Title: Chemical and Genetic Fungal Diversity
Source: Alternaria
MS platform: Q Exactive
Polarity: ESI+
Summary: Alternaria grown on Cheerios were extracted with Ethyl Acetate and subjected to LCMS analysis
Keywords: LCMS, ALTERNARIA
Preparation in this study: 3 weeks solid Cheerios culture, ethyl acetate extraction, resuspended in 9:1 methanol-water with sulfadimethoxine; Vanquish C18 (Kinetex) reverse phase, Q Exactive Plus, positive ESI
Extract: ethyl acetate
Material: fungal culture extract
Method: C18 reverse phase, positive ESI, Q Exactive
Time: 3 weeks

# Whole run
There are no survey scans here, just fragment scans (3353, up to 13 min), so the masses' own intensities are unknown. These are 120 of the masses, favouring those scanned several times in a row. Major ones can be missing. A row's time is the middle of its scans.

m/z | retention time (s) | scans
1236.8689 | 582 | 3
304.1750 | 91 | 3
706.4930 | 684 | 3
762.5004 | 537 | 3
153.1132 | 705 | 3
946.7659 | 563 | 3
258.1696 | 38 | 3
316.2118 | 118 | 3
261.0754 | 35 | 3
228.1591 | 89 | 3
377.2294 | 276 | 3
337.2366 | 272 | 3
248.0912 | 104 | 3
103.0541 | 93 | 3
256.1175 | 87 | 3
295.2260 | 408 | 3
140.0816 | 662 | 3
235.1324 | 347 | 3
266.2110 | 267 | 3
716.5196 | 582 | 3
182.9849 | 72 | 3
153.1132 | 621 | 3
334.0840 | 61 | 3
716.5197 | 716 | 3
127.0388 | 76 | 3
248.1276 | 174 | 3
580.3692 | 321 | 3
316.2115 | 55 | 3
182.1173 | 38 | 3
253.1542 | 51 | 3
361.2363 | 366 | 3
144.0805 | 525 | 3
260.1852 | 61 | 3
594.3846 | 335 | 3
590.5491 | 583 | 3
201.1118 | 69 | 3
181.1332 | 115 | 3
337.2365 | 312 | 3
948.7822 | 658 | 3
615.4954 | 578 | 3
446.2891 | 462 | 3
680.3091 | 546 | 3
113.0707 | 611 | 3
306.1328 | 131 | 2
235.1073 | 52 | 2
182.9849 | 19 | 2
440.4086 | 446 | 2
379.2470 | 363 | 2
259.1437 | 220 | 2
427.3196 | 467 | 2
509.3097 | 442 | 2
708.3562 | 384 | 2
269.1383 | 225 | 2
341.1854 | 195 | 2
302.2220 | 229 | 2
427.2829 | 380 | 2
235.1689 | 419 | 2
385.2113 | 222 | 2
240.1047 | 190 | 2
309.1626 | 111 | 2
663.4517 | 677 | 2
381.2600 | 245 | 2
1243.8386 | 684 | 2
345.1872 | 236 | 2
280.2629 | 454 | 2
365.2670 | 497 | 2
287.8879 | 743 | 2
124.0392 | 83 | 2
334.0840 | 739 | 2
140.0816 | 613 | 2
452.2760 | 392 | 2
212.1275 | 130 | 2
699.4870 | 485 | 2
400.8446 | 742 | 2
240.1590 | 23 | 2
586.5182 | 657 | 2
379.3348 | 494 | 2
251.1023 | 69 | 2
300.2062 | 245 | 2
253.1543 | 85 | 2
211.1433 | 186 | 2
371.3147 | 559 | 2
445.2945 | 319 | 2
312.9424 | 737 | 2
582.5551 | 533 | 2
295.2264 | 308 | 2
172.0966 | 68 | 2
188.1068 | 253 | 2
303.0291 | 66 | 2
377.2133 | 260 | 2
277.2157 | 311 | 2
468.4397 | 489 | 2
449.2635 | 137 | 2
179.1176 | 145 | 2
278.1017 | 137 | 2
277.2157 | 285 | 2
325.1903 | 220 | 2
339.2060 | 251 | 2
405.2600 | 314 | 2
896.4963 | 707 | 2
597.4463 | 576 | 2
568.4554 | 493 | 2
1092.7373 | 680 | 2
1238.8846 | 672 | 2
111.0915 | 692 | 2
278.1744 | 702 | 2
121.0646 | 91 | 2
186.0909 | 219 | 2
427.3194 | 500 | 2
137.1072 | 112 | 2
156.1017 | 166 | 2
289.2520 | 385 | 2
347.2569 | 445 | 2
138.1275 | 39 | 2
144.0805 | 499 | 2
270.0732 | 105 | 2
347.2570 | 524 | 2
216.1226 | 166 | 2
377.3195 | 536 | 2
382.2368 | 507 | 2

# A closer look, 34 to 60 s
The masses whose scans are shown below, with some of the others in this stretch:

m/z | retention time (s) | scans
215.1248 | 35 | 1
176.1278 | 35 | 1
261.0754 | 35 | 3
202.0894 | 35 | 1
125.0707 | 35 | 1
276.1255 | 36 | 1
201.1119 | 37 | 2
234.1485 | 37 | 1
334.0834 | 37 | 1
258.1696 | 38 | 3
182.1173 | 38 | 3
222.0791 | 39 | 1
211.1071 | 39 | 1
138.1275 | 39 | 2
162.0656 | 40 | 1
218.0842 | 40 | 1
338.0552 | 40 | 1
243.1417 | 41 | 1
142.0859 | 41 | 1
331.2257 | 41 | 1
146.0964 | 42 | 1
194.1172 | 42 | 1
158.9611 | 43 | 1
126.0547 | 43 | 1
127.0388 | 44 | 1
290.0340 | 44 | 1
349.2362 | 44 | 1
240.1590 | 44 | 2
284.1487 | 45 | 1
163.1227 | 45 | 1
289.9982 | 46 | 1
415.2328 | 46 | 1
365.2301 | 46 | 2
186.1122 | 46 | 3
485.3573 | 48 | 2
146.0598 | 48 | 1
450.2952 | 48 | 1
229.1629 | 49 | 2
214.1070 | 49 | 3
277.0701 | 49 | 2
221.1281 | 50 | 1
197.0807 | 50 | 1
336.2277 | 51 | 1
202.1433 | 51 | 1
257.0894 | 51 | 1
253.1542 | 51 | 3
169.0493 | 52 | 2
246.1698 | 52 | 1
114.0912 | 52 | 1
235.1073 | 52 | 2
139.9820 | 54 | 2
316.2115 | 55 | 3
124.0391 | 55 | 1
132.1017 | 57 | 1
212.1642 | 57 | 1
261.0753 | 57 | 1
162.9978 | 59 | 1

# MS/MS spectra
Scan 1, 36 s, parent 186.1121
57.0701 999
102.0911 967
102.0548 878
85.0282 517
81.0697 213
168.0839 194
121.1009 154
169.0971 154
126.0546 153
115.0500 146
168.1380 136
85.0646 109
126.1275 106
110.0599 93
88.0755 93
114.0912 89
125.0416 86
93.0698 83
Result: The ion is C9H16NO3+.
Fragment ions:
- m/z 57.0701 C4H9+
- m/z 81.0697 C6H9+
- m/z 85.0282 C4H5O2+
- m/z 85.0646 C5H9O+
- m/z 88.0755 C4H10NO+ loss of C5H6O2
- m/z 93.0698 C7H9+ loss of C2H7NO3
- m/z 102.0548 C4H8NO2+ loss of C5H8O
- m/z 102.0911 C5H12NO+ loss of C4H4O2
- m/z 110.0599 C6H8NO+ loss of C3H8O2
- m/z 114.0912 C6H12NO+ loss of C3H4O2
- m/z 126.0546 C6H8NO2+ loss of C3H8O

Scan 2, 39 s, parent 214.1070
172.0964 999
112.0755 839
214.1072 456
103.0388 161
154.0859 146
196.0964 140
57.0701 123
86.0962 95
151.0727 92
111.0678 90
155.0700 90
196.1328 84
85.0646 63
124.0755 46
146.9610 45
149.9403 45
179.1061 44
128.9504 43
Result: C10H16NO4+; most likely C10H15NO4 as [M+H]+. No structure assigned.
Fragment ions:
- m/z 57.0701 C4H9+
- m/z 85.0646 C5H9O+
- m/z 86.0962 C5H12N+
- m/z 103.0388 C4H7O3+
- m/z 112.0755 C6H10NO+
- m/z 124.0755 C7H10NO+ loss of C3H6O3
- m/z 154.0859 C8H12NO2+ loss of C2H4O2
- m/z 155.0700 C8H11O3+ loss of C2H5NO
- m/z 172.0964 C8H14NO3+ loss of C2H2O
- m/z 196.0964 C10H14NO3+ loss of H2O
- m/z 214.1072 C10H16NO4+ (precursor)

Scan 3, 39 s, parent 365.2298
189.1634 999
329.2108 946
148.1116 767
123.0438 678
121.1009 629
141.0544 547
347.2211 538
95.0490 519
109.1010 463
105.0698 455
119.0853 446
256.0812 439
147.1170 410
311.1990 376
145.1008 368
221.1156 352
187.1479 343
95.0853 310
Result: C21H33O5+; most likely C21H32O5 as [M+H]+. No structure assigned.
Fragment ions:
- m/z 95.0490 C6H7O+
- m/z 95.0853 C7H11+
- m/z 105.0698 C8H9+
- m/z 109.1010 C8H13+
- m/z 119.0853 C9H11+
- m/z 121.1009 C9H13+
- m/z 123.0438 C7H7O2+
- m/z 141.0544 C7H9O3+
- m/z 145.1008 C11H13+
- m/z 147.1170 C11H15+
- m/z 187.1479 C14H19+
- m/z 189.1634 C14H21+
- m/z 311.1990 C21H27O2+ loss of 3 H2O
- m/z 329.2108 C21H29O3+ loss of 2 H2O
- m/z 347.2211 C21H31O4+ loss of H2O

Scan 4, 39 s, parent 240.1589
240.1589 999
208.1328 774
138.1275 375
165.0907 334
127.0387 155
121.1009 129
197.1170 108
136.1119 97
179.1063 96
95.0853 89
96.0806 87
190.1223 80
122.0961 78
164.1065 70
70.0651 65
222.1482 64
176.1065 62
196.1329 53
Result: The ion is C13H22NO3+.
Fragment ions:
- m/z 70.0651 C4H8N+
- m/z 95.0853 C7H11+
- m/z 96.0806 C6H10N+
- m/z 121.1009 C9H13+
- m/z 122.0961 C8H12N+
- m/z 127.0387 C6H7O3+
- m/z 136.1119 C9H14N+
- m/z 138.1275 C9H16N+
- m/z 164.1065 C10H14NO+ loss of C3H8O2
- m/z 165.0907 C10H13O2+ loss of C3H9NO
- m/z 176.1065 C11H14NO+
- m/z 179.1063 C11H15O2+ loss of C2H7NO
- m/z 190.1223 C12H16NO+
- m/z 196.1329 C11H18NO2+ loss of C2H4O
- m/z 197.1170 C11H17O3+ loss of C2H5N
- m/z 208.1328 C12H18NO2+ loss of CH4O
- m/z 222.1482 C13H20NO2+ loss of H2O
- m/z 240.1589 C13H22NO3+ (precursor)

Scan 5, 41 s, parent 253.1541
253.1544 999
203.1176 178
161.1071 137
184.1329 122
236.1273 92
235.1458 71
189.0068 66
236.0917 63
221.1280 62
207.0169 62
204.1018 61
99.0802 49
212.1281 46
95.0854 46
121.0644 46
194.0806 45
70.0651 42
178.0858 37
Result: The ion is C13H21N2O3+.
Fragment ions:
- m/z 70.0651 C4H8N+
- m/z 95.0854 C7H11+
- m/z 99.0802 C6H11O+
- m/z 121.0644 C8H9O+
- m/z 161.1071 C10H13N2+ loss of C3H8O3
- m/z 178.0858 C10H12NO2+ loss of C3H9NO
- m/z 184.1329 C10H18NO2+ loss of C3H3NO
- m/z 194.0806 C10H12NO3+ loss of C3H9N
- m/z 203.1176 C12H15N2O+
- m/z 204.1018 C12H14NO2+
- m/z 212.1281 C11H18NO3+ loss of C2H3N
- m/z 221.1280 C12H17N2O2+ loss of CH4O
- m/z 236.1273 C13H18NO3+ loss of NH3
- m/z 253.1544 C13H21N2O3+ (precursor)

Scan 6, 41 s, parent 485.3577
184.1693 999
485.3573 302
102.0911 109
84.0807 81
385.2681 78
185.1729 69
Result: Best ion formula, uncertain: C26H49N2O6+.
Ranked candidates for C26H48N2O6 [M+H]+:
- CC1(C)CC(O)CC(C)(C)N1CCOC(=O)CCC(=O)OCCN1C(C)(C)CC(O)CC1(C)C (in silico), p=16%
- not listed, p=84%
Fragment ions:
- m/z 84.0807 C5H10N+
- m/z 102.0911 C5H12NO+
- m/z 184.1693 C11H22NO+
- m/z 385.2681 C20H37N2O5+
- m/z 485.3573 C26H49N2O6+ (precursor)

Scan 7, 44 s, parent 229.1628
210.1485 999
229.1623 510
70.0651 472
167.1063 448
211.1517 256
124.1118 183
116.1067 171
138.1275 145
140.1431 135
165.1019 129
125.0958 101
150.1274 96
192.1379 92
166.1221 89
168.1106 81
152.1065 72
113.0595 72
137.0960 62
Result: Low-mass fragments fit 125.0958 C8H13O+, 116.1067 C6H14NO+.

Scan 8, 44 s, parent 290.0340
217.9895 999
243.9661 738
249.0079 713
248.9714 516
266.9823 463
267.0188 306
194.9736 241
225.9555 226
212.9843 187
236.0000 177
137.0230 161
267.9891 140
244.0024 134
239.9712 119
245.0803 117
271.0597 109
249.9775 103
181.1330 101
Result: No annotation.

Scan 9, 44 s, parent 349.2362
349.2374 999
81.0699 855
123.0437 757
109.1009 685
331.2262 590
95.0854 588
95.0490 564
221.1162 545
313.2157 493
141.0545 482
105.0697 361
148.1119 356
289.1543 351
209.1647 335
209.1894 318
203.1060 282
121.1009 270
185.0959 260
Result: The ion is C21H33O4+.
Fragment ions:
- m/z 81.0699 C6H9+
- m/z 95.0490 C6H7O+
- m/z 95.0854 C7H11+
- m/z 105.0697 C8H9+
- m/z 109.1009 C8H13+
- m/z 121.1009 C9H13+
- m/z 123.0437 C7H7O2+
- m/z 141.0545 C7H9O3+
- m/z 185.0959 C13H13O+
- m/z 203.1060 C13H15O2+
- m/z 209.1894 C14H25O+
- m/z 221.1162 C13H17O3+
- m/z 313.2157 C21H29O2+ loss of 2 H2O
- m/z 331.2262 C21H31O3+ loss of H2O
- m/z 349.2374 C21H33O4+ (precursor)

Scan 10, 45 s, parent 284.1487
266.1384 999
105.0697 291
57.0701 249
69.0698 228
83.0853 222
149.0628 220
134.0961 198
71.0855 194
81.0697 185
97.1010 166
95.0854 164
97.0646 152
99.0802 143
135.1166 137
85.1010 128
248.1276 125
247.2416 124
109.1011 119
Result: C14H22NO5+; most likely C14H21NO5 as [M+H]+. No structure assigned.
Fragment ions:
- m/z 57.0701 C4H9+
- m/z 69.0698 C5H9+
- m/z 71.0855 C5H11+
- m/z 81.0697 C6H9+
- m/z 83.0853 C6H11+
- m/z 85.1010 C6H13+
- m/z 95.0854 C7H11+
- m/z 97.0646 C6H9O+
- m/z 97.1010 C7H13+
- m/z 99.0802 C6H11O+
- m/z 105.0697 C8H9+
- m/z 109.1011 C8H13+
- m/z 134.0961 C9H12N+
- m/z 135.1166 C10H15+
- m/z 248.1276 C14H18NO3+ loss of 2 H2O
- m/z 266.1384 C14H20NO4+ loss of H2O

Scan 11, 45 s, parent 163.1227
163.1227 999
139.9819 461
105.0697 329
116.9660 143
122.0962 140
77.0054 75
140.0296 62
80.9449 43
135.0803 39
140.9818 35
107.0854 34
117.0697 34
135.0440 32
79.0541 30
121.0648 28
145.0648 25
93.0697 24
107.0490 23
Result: The ion is C10H15N2+. This ion alone may not settle the call.

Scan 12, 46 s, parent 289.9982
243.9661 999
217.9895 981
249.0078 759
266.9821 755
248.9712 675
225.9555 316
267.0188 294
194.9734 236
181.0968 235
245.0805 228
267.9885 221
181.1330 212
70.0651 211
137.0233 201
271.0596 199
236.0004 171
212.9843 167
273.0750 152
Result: Low-mass fragments fit 70.0651 C4H8N+. Possible markers: 70.0651 (proline immonium).

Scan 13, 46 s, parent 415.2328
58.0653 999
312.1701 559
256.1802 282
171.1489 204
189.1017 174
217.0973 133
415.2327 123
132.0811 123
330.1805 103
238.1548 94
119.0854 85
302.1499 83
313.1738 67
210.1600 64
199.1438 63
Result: Putatively Tentoxin (C22H30N4O4, [M+H]+): O=C1C(CC(C)C)NC(=O)C(C)N(C)C(=O)CNC(=O)C(=Cc2ccccc2)N1C Isomers are not excluded.
Fragment ions:
- m/z 58.0653 C3H8N+
- m/z 132.0811 C9H10N+
- m/z 171.1489 C9H19N2O+
- m/z 189.1017 C11H13N2O+
- m/z 199.1438 C10H19N2O2+
- m/z 210.1600 C11H20N3O+
- m/z 217.0973 C12H13N2O2+
- m/z 238.1548 C12H20N3O2+
- m/z 256.1802 C16H22N3+
- m/z 302.1499 C16H20N3O3+
- m/z 312.1701 C18H22N3O2+
- m/z 330.1805 C18H24N3O3+ loss of C4H7NO
- m/z 415.2327 C22H31N4O4+ (precursor)

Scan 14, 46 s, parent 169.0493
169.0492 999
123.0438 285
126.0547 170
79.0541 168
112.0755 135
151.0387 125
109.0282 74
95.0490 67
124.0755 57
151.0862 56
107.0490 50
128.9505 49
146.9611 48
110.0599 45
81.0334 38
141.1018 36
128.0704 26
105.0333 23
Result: C8H9O4+; most likely C8H8O4 as [M+H]+. No structure assigned. This scan alone may not settle the call.
Ranked candidates for C8H8O4 [M+H]+:
- Norcantharidin, O=C1OC(=O)C2C3CCC(O3)C12, p=24%
- 5,9-dioxatricyclo[4.4.0.02,8]decane-4,10-dione, O=C1CC2C3CC(O1)C2C(=O)O3, p=3%
- 5-acetyl-4-hydroxy-6-methylpyran-2-one, CC(=O)c1c(O)cc(=O)oc1C, p=3%
- not listed, p=70%
Fragment ions:
- m/z 79.0541 C6H7+ loss of C2H2O4
- m/z 81.0334 C5H5O+ loss of C3H4O3
- m/z 95.0490 C6H7O+ loss of C2H2O3
- m/z 105.0333 C7H5O+ loss of CH2O2 + H2O
- m/z 107.0490 C7H7O+ loss of CH2O3
- m/z 109.0282 C6H5O2+ loss of C2H4O2
- m/z 123.0438 C7H7O2+ loss of CH2O2
- m/z 151.0387 C8H7O3+ loss of H2O
- m/z 169.0492 C8H9O4+ (precursor)

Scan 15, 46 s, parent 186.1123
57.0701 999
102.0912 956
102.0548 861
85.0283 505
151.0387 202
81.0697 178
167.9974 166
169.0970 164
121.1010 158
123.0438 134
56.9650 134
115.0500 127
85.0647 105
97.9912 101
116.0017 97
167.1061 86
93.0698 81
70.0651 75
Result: C9H16NO3+; most likely C9H15NO3 as [M+H]+. No structure assigned.
Ranked candidates for C9H15NO3 [M+H]+:
- CC(=O)CC(=O)NC(=O)CC(C)C (in silico), p=7%
- 2-methyl-N-(3-oxobutanoyl)butanamide, CCC(C)C(=O)NC(=O)CC(C)=O, p=6%
- N-(3-oxobutanoyl)pentanamide, CCCCC(=O)NC(=O)CC(C)=O, p=4%
- not listed, p=83%
Fragment ions:
- m/z 57.0701 C4H9+
- m/z 70.0651 C4H8N+
- m/z 81.0697 C6H9+
- m/z 85.0283 C4H5O2+
- m/z 85.0647 C5H9O+
- m/z 93.0698 C7H9+ loss of C2H7NO3
- m/z 102.0548 C4H8NO2+ loss of C5H8O
- m/z 102.0912 C5H12NO+ loss of C4H4O2
- m/z 123.0438 C7H7O2+

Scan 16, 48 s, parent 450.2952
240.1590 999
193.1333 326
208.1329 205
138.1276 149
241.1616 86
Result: Formula candidates: C24H40N3O5+, score 0.83. The first would be C24H39N3O5 as [M+H]+. If C24H40N3O5+: fragments: 240.1590 C13H22NO3+, 208.1329 C12H18NO2+, 193.1333 C11H17N2O+, 138.1276 C9H16N+.

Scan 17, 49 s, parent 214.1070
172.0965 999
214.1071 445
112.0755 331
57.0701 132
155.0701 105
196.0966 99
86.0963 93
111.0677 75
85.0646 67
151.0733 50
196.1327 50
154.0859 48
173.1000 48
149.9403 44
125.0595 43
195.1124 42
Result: The ion is C10H16NO4+.
Fragment ions:
- m/z 57.0701 C4H9+
- m/z 85.0646 C5H9O+
- m/z 86.0963 C5H12N+
- m/z 112.0755 C6H10NO+
- m/z 125.0595 C7H9O2+ loss of C3H7NO2
- m/z 154.0859 C8H12NO2+ loss of C2H4O2
- m/z 155.0701 C8H11O3+ loss of C2H5NO
- m/z 172.0965 C8H14NO3+ loss of C2H2O
- m/z 196.0966 C10H14NO3+ loss of H2O
- m/z 214.1071 C10H16NO4+ (precursor)

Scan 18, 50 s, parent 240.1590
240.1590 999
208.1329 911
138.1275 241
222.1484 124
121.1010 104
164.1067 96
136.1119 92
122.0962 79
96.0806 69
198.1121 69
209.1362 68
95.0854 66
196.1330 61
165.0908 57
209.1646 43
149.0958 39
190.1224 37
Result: The ion is C13H22NO3+.
Fragment ions:
- m/z 95.0854 C7H11+
- m/z 96.0806 C6H10N+
- m/z 121.1010 C9H13+
- m/z 122.0962 C8H12N+
- m/z 136.1119 C9H14N+
- m/z 138.1275 C9H16N+
- m/z 149.0958 C10H13O+ loss of C3H9NO2
- m/z 164.1067 C10H14NO+ loss of C3H8O2
- m/z 165.0908 C10H13O2+ loss of C3H9NO
- m/z 190.1224 C12H16NO+
- m/z 196.1330 C11H18NO2+ loss of C2H4O
- m/z 198.1121 C10H16NO3+ loss of C3H6
- m/z 208.1329 C12H18NO2+ loss of CH4O
- m/z 222.1484 C13H20NO2+ loss of H2O
- m/z 240.1590 C13H22NO3+ (precursor)

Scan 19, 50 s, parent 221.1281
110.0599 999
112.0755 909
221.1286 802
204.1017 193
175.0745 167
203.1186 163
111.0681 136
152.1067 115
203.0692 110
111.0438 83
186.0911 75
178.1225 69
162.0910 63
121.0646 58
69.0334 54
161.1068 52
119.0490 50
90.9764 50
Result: The ion is C12H17N2O2+.
Fragment ions:
- m/z 69.0334 C4H5O+
- m/z 110.0599 C6H8NO+
- m/z 111.0438 C6H7O2+
- m/z 112.0755 C6H10NO+
- m/z 119.0490 C8H7O+
- m/z 121.0646 C8H9O+
- m/z 152.1067 C9H14NO+ loss of C3H3NO
- m/z 161.1068 C10H13N2+ loss of C2H4O2
- m/z 162.0910 C10H12NO+ loss of C2H5NO
- m/z 175.0745 C11H11O2+ loss of CH6N2
- m/z 178.1225 C11H16NO+ loss of HNCO
- m/z 186.0911 C12H12NO+ loss of H2O + NH3
- m/z 204.1017 C12H14NO2+ loss of NH3
- m/z 221.1286 C12H17N2O2+ (precursor)

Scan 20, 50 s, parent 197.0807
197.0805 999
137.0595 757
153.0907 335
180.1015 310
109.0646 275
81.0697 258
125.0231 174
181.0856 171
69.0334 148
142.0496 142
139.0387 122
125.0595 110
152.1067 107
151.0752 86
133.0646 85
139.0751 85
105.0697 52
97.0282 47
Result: C10H13O4+; most likely C10H12O4 as [M+H]+. No structure assigned.
Fragment ions:
- m/z 69.0334 C4H5O+
- m/z 81.0697 C6H9+
- m/z 97.0282 C5H5O2+
- m/z 105.0697 C8H9+ loss of C2H4O4
- m/z 109.0646 C7H9O+ loss of C3H4O3
- m/z 125.0231 C6H5O3+ loss of C4H8O
- m/z 125.0595 C7H9O2+ loss of C3H4O2
- m/z 133.0646 C9H9O+ loss of CH2O2 + H2O
- m/z 137.0595 C8H9O2+ loss of C2H4O2
- m/z 139.0387 C7H7O3+ loss of C3H6O
- m/z 139.0751 C8H11O2+ loss of C2H2O2
- m/z 151.0752 C9H11O2+ loss of CH2O2
- m/z 153.0907 C9H13O2+ loss of CO2
- m/z 197.0805 C10H13O4+ (precursor)

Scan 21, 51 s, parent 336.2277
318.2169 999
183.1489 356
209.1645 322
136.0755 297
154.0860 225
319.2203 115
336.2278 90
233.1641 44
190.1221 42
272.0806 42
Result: Best ion formula, uncertain: C18H30N3O3+.
Fragment ions:
- m/z 136.0755 C8H10NO+
- m/z 154.0860 C8H12NO2+
- m/z 183.1489 C10H19N2O+
- m/z 190.1221 C12H16NO+
- m/z 209.1645 C12H21N2O+
- m/z 233.1641 C14H21N2O+
- m/z 318.2169 C18H28N3O2+ loss of H2O
- m/z 336.2278 C18H30N3O3+ (precursor)

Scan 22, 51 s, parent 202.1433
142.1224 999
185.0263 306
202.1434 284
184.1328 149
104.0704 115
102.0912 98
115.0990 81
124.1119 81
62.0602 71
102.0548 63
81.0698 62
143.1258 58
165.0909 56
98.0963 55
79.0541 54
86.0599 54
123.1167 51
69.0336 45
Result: C10H20NO3+; most likely C10H19NO3 as [M+H]+. No structure assigned.
Fragment ions:
- m/z 62.0602 C2H8NO+
- m/z 69.0336 C4H5O+
- m/z 79.0541 C6H7+
- m/z 81.0698 C6H9+
- m/z 86.0599 C4H8NO+
- m/z 98.0963 C6H12N+
- m/z 102.0548 C4H8NO2+
- m/z 102.0912 C5H12NO+
- m/z 104.0704 C4H10NO2+ loss of C6H10O
- m/z 123.1167 C9H15+ loss of CH5NO3
- m/z 124.1119 C8H14N+ loss of C2H6O3
- m/z 142.1224 C8H16NO+ loss of C2H4O2
- m/z 184.1328 C10H18NO2+ loss of H2O
- m/z 202.1434 C10H20NO3+ (precursor)

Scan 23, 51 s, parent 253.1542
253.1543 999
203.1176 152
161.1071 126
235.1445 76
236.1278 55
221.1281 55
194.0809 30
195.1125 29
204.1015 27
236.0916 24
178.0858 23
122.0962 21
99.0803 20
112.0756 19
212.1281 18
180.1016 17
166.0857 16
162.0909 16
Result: The ion is C13H21N2O3+.
Fragment ions:
- m/z 99.0803 C6H11O+
- m/z 112.0756 C6H10NO+
- m/z 122.0962 C8H12N+
- m/z 161.1071 C10H13N2+ loss of C3H8O3
- m/z 162.0909 C10H12NO+ loss of C3H9NO2
- m/z 166.0857 C9H12NO2+ loss of C4H9NO
- m/z 178.0858 C10H12NO2+ loss of C3H9NO
- m/z 180.1016 C10H14NO2+ loss of C3H7NO
- m/z 194.0809 C10H12NO3+ loss of C3H9N
- m/z 195.1125 C10H15N2O2+ loss of C3H6O
- m/z 203.1176 C12H15N2O+
- m/z 204.1015 C12H14NO2+
- m/z 212.1281 C11H18NO3+ loss of C2H3N
- m/z 221.1281 C12H17N2O2+ loss of CH4O
- m/z 235.1445 C13H19N2O2+ loss of H2O
- m/z 236.1278 C13H18NO3+ loss of NH3
- m/z 253.1543 C13H21N2O3+ (precursor)

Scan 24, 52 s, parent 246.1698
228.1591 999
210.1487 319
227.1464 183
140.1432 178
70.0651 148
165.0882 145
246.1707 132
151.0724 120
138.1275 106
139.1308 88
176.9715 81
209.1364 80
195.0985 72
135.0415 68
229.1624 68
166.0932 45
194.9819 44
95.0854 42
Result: The ion is C12H24NO4+.
Fragment ions:
- m/z 70.0651 C4H8N+
- m/z 95.0854 C7H11+
- m/z 138.1275 C9H16N+
- m/z 140.1432 C9H18N+
- m/z 210.1487 C12H20NO2+ loss of 2 H2O
- m/z 228.1591 C12H22NO3+ loss of H2O
- m/z 246.1707 C12H24NO4+ (precursor)

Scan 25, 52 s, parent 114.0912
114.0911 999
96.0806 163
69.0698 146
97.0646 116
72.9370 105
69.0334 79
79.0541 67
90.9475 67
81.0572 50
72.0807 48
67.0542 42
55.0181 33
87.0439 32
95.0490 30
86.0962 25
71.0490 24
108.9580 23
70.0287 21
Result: The ion is C6H12NO+.
Fragment ions:
- m/z 55.0181 C3H3O+ loss of C3H9N
- m/z 67.0542 C5H7+ loss of CH5NO
- m/z 69.0334 C4H5O+ loss of C2H7N
- m/z 69.0698 C5H9+ loss of CH3NO
- m/z 70.0287 C3H4NO+ loss of C3H8
- m/z 71.0490 C4H7O+ loss of C2H5N
- m/z 72.0807 C4H10N+ loss of C2H2O
- m/z 79.0541 C6H7+ loss of H2O + NH3
- m/z 86.0962 C5H12N+ loss of CO
- m/z 96.0806 C6H10N+ loss of H2O
- m/z 97.0646 C6H9O+ loss of NH3
- m/z 114.0911 C6H12NO+ (precursor)

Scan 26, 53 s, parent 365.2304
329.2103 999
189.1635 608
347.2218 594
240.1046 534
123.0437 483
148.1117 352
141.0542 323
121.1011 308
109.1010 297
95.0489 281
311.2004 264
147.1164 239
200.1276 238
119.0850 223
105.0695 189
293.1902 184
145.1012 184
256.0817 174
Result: C21H33O5+; most likely C21H32O5 as [M+H]+. No structure assigned.
Fragment ions:
- m/z 95.0489 C6H7O+
- m/z 105.0695 C8H9+
- m/z 109.1010 C8H13+
- m/z 119.0850 C9H11+
- m/z 121.1011 C9H13+
- m/z 123.0437 C7H7O2+
- m/z 141.0542 C7H9O3+
- m/z 145.1012 C11H13+
- m/z 147.1164 C11H15+
- m/z 189.1635 C14H21+
- m/z 293.1902 C21H25O+
- m/z 311.2004 C21H27O2+ loss of 3 H2O
- m/z 329.2103 C21H29O3+ loss of 2 H2O
- m/z 347.2218 C21H31O4+ loss of H2O

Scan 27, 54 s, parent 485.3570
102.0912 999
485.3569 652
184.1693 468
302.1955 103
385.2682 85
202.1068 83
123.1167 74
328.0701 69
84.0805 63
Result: C26H49N2O6+; most likely C26H48N2O6 as [M+H]+. No structure assigned.
Ranked candidates for C26H48N2O6 [M+H]+:
- CC1(C)CC(OC(=O)CCC(=O)OC2CC(C)(C)N(CCO)C(C)(C)C2)CC(C)(C)N1CCO, p=49%
- CCON1C(C)(C)CC(OC(=O)CCC(=O)OC2CC(C)(C)N(OCC)C(C)(C)C2)CC1(C)C, p=5%
- not listed, p=46%
Fragment ions:
- m/z 84.0805 C5H10N+
- m/z 102.0912 C5H12NO+
- m/z 123.1167 C9H15+
- m/z 184.1693 C11H22NO+
- m/z 202.1068 C9H16NO4+
- m/z 302.1955 C15H28NO5+
- m/z 385.2682 C20H37N2O5+
- m/z 485.3569 C26H49N2O6+ (precursor)

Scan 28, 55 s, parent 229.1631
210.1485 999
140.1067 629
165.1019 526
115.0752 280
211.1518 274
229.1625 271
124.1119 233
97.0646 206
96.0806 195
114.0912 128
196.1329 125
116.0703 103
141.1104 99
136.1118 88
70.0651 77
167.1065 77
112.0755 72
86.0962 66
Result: Low-mass fragments fit 97.0646 C6H9O+, 86.0962 C5H12N+.

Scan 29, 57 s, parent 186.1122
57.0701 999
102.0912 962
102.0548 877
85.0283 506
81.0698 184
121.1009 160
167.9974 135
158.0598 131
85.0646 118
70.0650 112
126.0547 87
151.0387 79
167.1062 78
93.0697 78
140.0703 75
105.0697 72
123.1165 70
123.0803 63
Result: C9H16NO3+; most likely C9H15NO3 as [M+H]+. No structure assigned.
Ranked candidates for C9H15NO3 [M+H]+:
- CC(=O)CC(=O)NC(=O)CC(C)C (in silico), p=7%
- 2-methyl-N-(3-oxobutanoyl)butanamide, CCC(C)C(=O)NC(=O)CC(C)=O, p=6%
- N-(3-oxobutanoyl)pentanamide, CCCCC(=O)NC(=O)CC(C)=O, p=4%
- not listed, p=83%
Fragment ions:
- m/z 57.0701 C4H9+
- m/z 70.0650 C4H8N+
- m/z 81.0698 C6H9+
- m/z 85.0283 C4H5O2+
- m/z 85.0646 C5H9O+
- m/z 93.0697 C7H9+ loss of C2H7NO3
- m/z 102.0548 C4H8NO2+ loss of C5H8O
- m/z 102.0912 C5H12NO+ loss of C4H4O2
- m/z 105.0697 C8H9+
- m/z 123.0803 C8H11O+ loss of CH5NO2
- m/z 126.0547 C6H8NO2+ loss of C3H8O
- m/z 140.0703 C7H10NO2+ loss of C2H6O

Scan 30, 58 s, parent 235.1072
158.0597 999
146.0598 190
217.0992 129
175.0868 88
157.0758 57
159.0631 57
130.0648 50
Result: [M+H]+ of C12H14N2O3; best candidate, uncertain: Bacilsubteramide A, CC(=O)NCCC1(O)C(=O)Nc2ccccc21.
Ranked candidates for C12H14N2O3 [M+H]+:
- Bacilsubteramide A, CC(=O)NCCC1(O)C(=O)Nc2ccccc21, p=68%
- not listed, p=32%
Fragment ions:
- m/z 130.0648 C9H8N+
- m/z 146.0598 C9H8NO+ loss of C3H7NO2
- m/z 157.0758 C10H9N2+ loss of C2H6O3
- m/z 158.0597 C10H8NO+ loss of C2H7NO2
- m/z 175.0868 C10H11N2O+ loss of C2H4O2

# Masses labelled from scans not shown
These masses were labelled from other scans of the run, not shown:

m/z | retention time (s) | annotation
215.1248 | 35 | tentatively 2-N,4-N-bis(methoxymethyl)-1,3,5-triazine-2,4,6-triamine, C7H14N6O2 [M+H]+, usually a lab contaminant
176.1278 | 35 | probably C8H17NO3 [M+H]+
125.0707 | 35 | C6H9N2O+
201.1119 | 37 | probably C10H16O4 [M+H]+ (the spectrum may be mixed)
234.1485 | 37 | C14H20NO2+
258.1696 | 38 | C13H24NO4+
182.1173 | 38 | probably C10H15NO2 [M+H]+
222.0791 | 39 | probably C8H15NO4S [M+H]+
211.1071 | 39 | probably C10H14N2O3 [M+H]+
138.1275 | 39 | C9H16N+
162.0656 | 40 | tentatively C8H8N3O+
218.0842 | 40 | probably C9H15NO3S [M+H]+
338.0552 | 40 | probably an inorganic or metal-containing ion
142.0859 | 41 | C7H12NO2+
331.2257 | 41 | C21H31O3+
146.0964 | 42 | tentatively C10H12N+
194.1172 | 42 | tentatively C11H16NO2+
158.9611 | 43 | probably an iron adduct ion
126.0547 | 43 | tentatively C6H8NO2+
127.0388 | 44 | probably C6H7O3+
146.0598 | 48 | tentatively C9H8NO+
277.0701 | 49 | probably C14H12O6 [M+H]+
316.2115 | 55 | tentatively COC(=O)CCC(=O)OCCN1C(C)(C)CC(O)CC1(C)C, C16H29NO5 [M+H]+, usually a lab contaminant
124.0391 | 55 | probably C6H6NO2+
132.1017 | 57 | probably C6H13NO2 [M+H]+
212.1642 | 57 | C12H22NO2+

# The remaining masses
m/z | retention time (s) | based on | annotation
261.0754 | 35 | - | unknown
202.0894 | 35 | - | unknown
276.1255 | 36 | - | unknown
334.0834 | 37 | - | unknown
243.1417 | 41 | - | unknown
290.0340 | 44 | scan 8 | unknown
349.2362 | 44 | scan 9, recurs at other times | C21H33O4+ (perhaps background, or a peak's tail)
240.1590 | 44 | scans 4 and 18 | C13H22NO3+
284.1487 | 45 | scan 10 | probably C14H21NO5 [M+H]+
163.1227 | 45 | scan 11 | probably C10H15N2+
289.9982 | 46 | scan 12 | unknown
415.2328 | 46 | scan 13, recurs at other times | putatively Tentoxin or an isomer, C22H30N4O4 [M+H]+ (perhaps background, or a peak's tail)
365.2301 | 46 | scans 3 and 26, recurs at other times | probably C21H32O5 [M+H]+ (perhaps background, or a peak's tail)
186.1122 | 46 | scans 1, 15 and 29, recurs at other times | probably C9H15NO3 [M+H]+ (perhaps background, or a peak's tail)
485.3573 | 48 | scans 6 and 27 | probably C26H48N2O6 [M+H]+
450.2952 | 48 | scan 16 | unknown
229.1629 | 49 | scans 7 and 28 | unknown
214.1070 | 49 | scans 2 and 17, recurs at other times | probably C10H15NO4 [M+H]+ (perhaps background, or a peak's tail)
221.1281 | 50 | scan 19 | C12H17N2O2+
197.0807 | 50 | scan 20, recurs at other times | probably C10H12O4 [M+H]+ (perhaps background, or a peak's tail)
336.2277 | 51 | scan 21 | tentatively C18H30N3O3+
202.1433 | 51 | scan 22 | probably C10H19NO3 [M+H]+
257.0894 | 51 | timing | probably [M+Na]+ of the molecule that gives 235.1073 (tentatively Bacilsubteramide A)
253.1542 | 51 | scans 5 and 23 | C13H21N2O3+
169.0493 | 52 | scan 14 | probably C8H8O4 [M+H]+
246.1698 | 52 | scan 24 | C12H24NO4+
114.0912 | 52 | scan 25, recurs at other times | C6H12NO+ (perhaps background, or a peak's tail)
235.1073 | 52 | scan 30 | tentatively Bacilsubteramide A, C12H14N2O3 [M+H]+
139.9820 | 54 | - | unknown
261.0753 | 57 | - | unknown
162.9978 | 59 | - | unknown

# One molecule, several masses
- At 52 s, 2 masses probably come from one molecule, tentatively Bacilsubteramide A (C12H14N2O3): 235.1073 [M+H]+ and 257.0894 [M+Na]+.